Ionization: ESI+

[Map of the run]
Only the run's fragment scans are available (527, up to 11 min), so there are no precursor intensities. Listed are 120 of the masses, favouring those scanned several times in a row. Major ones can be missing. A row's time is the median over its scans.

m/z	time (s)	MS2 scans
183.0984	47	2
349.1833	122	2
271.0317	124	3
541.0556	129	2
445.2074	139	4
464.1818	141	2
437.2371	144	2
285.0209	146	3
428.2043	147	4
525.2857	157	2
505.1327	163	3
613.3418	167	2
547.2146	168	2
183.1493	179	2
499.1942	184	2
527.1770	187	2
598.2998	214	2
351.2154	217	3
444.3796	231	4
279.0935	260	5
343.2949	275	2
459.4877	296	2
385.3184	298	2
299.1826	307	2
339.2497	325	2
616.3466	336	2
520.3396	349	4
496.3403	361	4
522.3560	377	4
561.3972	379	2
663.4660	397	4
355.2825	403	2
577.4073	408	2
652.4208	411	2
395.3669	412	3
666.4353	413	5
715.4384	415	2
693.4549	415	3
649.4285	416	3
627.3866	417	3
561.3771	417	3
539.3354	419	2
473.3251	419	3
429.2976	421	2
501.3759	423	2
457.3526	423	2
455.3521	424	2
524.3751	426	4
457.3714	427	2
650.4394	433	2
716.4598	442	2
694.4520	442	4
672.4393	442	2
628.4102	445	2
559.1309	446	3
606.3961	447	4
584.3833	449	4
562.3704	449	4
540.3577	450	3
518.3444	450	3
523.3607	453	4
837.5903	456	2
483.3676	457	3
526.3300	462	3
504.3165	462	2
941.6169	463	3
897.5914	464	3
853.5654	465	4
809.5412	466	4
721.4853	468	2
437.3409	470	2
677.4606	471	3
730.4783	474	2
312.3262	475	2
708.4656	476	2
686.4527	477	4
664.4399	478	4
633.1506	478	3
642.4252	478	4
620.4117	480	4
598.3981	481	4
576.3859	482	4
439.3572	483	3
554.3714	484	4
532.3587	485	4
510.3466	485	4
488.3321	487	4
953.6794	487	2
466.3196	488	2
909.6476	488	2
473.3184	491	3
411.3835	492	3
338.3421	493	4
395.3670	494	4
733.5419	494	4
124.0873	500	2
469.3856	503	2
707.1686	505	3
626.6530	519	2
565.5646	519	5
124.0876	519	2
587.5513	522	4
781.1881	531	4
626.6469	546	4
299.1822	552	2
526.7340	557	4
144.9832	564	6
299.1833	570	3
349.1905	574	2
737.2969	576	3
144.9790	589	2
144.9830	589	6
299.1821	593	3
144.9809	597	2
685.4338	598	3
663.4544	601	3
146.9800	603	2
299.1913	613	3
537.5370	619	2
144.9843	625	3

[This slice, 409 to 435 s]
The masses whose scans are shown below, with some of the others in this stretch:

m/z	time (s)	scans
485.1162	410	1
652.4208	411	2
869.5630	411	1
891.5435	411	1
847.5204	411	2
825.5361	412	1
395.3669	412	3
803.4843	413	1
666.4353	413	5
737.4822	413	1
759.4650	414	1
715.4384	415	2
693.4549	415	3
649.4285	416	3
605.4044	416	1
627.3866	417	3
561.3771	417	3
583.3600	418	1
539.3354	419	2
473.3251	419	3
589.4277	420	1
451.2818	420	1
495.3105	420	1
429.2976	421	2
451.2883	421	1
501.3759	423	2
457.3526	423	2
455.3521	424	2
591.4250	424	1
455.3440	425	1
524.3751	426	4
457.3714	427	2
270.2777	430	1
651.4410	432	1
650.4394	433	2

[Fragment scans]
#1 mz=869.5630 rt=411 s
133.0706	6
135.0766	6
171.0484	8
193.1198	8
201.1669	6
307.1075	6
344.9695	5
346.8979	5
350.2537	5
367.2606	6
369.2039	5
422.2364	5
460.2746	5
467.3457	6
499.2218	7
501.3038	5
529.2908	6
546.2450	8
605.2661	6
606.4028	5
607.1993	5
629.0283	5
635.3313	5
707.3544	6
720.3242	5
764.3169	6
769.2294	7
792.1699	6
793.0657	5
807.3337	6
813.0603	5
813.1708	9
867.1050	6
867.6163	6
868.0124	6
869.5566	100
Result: Best ion formula, uncertain: C42H86KO15+. Another ion of the same compound would help confirm this.

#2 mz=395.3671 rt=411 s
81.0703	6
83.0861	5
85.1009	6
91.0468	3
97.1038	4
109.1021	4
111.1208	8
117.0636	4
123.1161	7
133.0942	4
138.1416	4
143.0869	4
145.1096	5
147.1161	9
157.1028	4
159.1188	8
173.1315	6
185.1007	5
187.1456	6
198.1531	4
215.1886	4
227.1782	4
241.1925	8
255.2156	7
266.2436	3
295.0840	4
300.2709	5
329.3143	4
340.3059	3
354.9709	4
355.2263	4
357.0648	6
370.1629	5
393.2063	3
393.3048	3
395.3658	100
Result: Best ion formula, uncertain: C29H47+.

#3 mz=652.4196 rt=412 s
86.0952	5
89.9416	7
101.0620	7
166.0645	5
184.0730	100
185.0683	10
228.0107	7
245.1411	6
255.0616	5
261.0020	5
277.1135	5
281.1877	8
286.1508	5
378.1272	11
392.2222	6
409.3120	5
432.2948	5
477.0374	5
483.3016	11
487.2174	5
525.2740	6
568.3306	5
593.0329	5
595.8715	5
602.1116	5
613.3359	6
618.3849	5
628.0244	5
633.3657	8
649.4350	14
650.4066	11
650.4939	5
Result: Best ion formula, uncertain: C32H63NO10P+. Estimated probability 0.58.
Peak assignments:
  166.0645 C12H8N+
  184.0730 C5H15NO4P+
  255.0616 C8H16O7P+
  281.1877 C13H30O4P+
  432.2948 C22H42NO7+

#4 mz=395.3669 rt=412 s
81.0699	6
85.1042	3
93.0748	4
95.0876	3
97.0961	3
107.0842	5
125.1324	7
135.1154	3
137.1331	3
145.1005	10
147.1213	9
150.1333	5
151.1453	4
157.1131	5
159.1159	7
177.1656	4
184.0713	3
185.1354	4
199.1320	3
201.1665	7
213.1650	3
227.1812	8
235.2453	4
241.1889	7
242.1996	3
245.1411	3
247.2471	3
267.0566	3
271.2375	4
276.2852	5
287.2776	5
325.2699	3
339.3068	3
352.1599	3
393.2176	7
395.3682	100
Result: The ion is C29H47+. A better scan would help confirm this.

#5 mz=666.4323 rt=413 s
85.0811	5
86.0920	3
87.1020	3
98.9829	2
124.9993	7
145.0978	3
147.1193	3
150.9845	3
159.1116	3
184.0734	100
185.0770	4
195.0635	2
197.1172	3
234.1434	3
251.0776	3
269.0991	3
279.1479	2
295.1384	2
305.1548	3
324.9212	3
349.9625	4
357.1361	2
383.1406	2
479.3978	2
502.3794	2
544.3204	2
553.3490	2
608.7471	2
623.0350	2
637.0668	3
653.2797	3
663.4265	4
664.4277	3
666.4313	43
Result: C33H65NO10P+; most likely C33H64NO10P as [M+H]+. No structure assigned. Estimated probability 0.76. Class: Glycerophospholipids. A better scan would help confirm this.
Peak assignments:
  124.9993 C2H6O4P+
  184.0734 C5H15NO4P+
  666.4313 C33H65NO10P+ (precursor)

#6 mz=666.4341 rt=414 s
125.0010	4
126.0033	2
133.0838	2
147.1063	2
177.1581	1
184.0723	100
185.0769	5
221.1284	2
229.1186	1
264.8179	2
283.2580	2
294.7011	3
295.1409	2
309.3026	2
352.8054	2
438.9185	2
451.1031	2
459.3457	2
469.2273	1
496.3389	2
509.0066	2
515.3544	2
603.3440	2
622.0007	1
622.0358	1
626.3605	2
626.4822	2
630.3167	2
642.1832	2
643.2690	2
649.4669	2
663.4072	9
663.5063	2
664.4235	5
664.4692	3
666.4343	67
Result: C33H65NO10P+; most likely C33H64NO10P as [M+H]+. No structure assigned. A better scan would help confirm this. Estimated probability 0.73.
Peak assignments:
  184.0723 C5H15NO4P+
  666.4343 C33H65NO10P+ (precursor)

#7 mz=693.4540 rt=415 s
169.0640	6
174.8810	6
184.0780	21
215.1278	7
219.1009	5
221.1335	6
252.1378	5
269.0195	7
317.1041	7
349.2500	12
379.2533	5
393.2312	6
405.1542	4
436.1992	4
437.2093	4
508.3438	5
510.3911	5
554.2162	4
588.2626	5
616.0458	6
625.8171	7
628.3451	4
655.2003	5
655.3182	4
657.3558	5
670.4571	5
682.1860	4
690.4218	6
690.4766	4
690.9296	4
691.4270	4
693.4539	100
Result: Best ion formula, uncertain: C34H70KO11+. Another ion of the same compound would help confirm this.

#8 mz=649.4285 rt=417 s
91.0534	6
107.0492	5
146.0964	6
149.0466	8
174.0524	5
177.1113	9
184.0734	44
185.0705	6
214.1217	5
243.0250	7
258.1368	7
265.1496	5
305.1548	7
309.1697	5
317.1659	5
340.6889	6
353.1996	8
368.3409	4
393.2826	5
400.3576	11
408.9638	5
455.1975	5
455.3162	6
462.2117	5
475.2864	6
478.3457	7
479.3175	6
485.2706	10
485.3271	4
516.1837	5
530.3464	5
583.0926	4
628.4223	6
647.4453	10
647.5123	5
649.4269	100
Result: Small ions: 146.0964 C10H12N+, 107.0492 C7H7O+, 91.0534 C7H7+. No confident formula. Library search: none.

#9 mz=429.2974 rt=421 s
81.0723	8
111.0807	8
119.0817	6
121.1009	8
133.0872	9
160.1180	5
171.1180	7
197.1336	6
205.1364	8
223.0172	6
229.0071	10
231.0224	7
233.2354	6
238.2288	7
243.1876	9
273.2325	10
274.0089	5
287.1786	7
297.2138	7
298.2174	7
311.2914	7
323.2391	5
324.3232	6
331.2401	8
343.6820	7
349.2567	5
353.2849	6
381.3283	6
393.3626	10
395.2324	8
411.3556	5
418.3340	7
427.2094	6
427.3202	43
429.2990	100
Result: Small ions: 121.1009 C9H13+, 119.0817 C4H11N2O2+, 111.0807 C7H11O+. No confident formula. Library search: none.

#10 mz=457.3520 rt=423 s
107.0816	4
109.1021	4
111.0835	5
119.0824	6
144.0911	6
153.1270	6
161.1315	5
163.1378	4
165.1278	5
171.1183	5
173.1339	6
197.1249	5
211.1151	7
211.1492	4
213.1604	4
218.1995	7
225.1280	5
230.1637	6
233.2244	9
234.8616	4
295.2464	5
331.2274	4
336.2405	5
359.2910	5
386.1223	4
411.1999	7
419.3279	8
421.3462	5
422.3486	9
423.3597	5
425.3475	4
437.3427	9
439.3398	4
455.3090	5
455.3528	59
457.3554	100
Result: Small ions: 165.1278 C11H17O+, 161.1315 C12H17+, 153.1270 C10H17O+, 107.0816 C3H11N2O2+. No confident formula. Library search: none.

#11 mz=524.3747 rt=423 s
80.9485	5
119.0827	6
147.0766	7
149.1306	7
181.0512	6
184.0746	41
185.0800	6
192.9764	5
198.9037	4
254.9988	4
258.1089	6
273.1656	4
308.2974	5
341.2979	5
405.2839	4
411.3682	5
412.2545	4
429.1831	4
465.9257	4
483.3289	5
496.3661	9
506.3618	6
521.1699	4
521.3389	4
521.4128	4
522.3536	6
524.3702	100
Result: Losses from the precursor: H2O to 506.3618. Small ions: 147.0766 C5H11N2O3+. No confident formula. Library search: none.

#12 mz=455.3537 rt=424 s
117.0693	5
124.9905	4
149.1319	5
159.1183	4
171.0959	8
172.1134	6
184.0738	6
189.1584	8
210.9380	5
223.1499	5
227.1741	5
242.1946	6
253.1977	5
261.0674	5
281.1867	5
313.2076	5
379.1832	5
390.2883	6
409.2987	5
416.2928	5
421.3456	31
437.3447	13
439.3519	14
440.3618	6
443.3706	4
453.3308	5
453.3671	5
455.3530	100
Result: The ion is C30H47O3+. A better scan would help confirm this.

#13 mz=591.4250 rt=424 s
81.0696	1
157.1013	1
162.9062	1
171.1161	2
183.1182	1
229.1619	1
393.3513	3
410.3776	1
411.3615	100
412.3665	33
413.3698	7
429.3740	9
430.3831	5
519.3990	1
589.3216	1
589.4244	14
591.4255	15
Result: C35H59O7+; most likely C35H58O7 as [M+H]+. No structure assigned. Estimated probability 0.95.
Chance of each structure for C35H58O7 [M+H]+:
  CCC(CCC(C)C1CCC2C3C(=O)C=C4CC(OC5OC(CO)C(O)C(O)C5O)CCC4(C)C3CCC12C)C(C)C (47%)
  none of these (53%)
Peak assignments:
  411.3615 C29H47O+
  429.3740 C29H49O2+
  591.4255 C35H59O7+ (precursor)

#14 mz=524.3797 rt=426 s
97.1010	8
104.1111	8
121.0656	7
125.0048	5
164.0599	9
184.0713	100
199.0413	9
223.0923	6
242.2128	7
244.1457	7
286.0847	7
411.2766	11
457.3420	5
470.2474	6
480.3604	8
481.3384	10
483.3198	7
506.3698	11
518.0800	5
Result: Losses from the precursor: H2O to 506.3698. Small ions: 97.1010 C7H13+. No confident formula. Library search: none.

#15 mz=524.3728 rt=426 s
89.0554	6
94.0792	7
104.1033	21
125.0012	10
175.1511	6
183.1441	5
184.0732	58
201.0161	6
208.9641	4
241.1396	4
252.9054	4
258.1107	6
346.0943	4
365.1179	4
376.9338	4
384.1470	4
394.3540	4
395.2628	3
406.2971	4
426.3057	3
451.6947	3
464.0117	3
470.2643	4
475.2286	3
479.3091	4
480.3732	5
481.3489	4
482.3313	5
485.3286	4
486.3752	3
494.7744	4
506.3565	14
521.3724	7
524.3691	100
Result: The ion is C26H55NO7P+. Estimated probability 0.98. Class: Glycerophospholipids.
Peak assignments:
  184.0732 C5H15NO4P+
  201.0161 C4H10O7P+
  258.1107 C8H21NO6P+
  524.3691 C26H55NO7P+ (precursor)

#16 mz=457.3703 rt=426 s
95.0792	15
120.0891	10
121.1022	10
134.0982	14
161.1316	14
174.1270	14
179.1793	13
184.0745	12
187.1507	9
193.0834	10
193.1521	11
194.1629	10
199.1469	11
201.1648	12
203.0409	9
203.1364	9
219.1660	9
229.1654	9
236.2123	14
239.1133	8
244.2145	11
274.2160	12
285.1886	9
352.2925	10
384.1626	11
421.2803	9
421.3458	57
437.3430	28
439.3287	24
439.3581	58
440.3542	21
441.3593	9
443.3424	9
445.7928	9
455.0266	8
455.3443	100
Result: Losses from the precursor: H2O to 439.3581. Small ions: 174.1270 C12H16N+, 161.1316 C12H17+. No confident formula. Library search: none.

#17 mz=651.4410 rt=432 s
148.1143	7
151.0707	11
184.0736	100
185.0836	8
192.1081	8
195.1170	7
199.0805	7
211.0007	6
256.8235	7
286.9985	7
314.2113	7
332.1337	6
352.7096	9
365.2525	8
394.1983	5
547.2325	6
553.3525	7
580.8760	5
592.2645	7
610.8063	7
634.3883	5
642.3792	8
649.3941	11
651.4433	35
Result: Tentatively the lipid PC 25:1;O (C33H64NO9P, [M+H]+). What was isolated is the M+1 isotope of that ion. Estimated probability 0.67.

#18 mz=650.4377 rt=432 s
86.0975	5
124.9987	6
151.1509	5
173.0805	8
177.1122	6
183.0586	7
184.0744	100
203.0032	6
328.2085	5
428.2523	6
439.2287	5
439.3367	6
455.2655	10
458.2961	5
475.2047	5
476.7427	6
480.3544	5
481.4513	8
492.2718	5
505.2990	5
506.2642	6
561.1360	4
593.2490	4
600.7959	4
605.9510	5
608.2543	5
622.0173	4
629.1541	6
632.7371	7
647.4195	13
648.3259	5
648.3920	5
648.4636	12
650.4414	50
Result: Likely the lipid PC 25:1;O (C33H64NO9P, [M+H]+). Estimated probability 0.75.
Peak assignments:
  124.9987 C2H6O4P+
  173.0805 C8H13O4+
  492.2718 C23H43NO8P+
  650.4414 C33H65NO9P+ (precursor)

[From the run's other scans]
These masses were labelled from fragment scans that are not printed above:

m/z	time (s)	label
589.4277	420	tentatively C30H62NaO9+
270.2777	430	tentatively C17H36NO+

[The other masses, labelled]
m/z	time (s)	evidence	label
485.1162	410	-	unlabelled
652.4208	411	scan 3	tentatively C32H63NO10P+
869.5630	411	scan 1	tentatively C42H86KO15+
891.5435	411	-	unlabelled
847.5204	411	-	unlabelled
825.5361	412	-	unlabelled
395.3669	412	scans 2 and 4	tentatively C29H47+
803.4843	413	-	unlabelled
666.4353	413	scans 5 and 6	probably C33H64NO10P [M+H]+
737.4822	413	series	likely a PEG-type polymer or detergent, one of a series 44.026 Da apart in neutral mass
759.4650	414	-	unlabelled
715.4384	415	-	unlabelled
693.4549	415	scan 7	tentatively C34H70KO11+, in a PEG-type series, so probably a contaminant
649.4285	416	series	likely a PEG-type polymer or detergent, one of a series 44.026 Da apart in neutral mass
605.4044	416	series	likely a PEG-type polymer or detergent, one of a series 44.026 Da apart in neutral mass
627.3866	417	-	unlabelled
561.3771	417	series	likely a PEG-type polymer or detergent, one of a series 44.026 Da apart in neutral mass
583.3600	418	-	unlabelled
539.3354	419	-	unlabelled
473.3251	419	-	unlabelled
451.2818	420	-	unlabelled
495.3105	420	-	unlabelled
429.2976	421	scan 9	unlabelled
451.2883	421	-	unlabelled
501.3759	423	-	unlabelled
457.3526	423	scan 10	unlabelled
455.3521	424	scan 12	probably C30H47O3+
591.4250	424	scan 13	probably C35H58O7 [M+H]+
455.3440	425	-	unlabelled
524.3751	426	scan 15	C26H55NO7P+
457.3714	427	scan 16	unlabelled
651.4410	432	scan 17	perhaps an isotope peak of C33H65NO9P+
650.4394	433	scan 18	likely PC 25:1;O, C33H64NO9P [M+H]+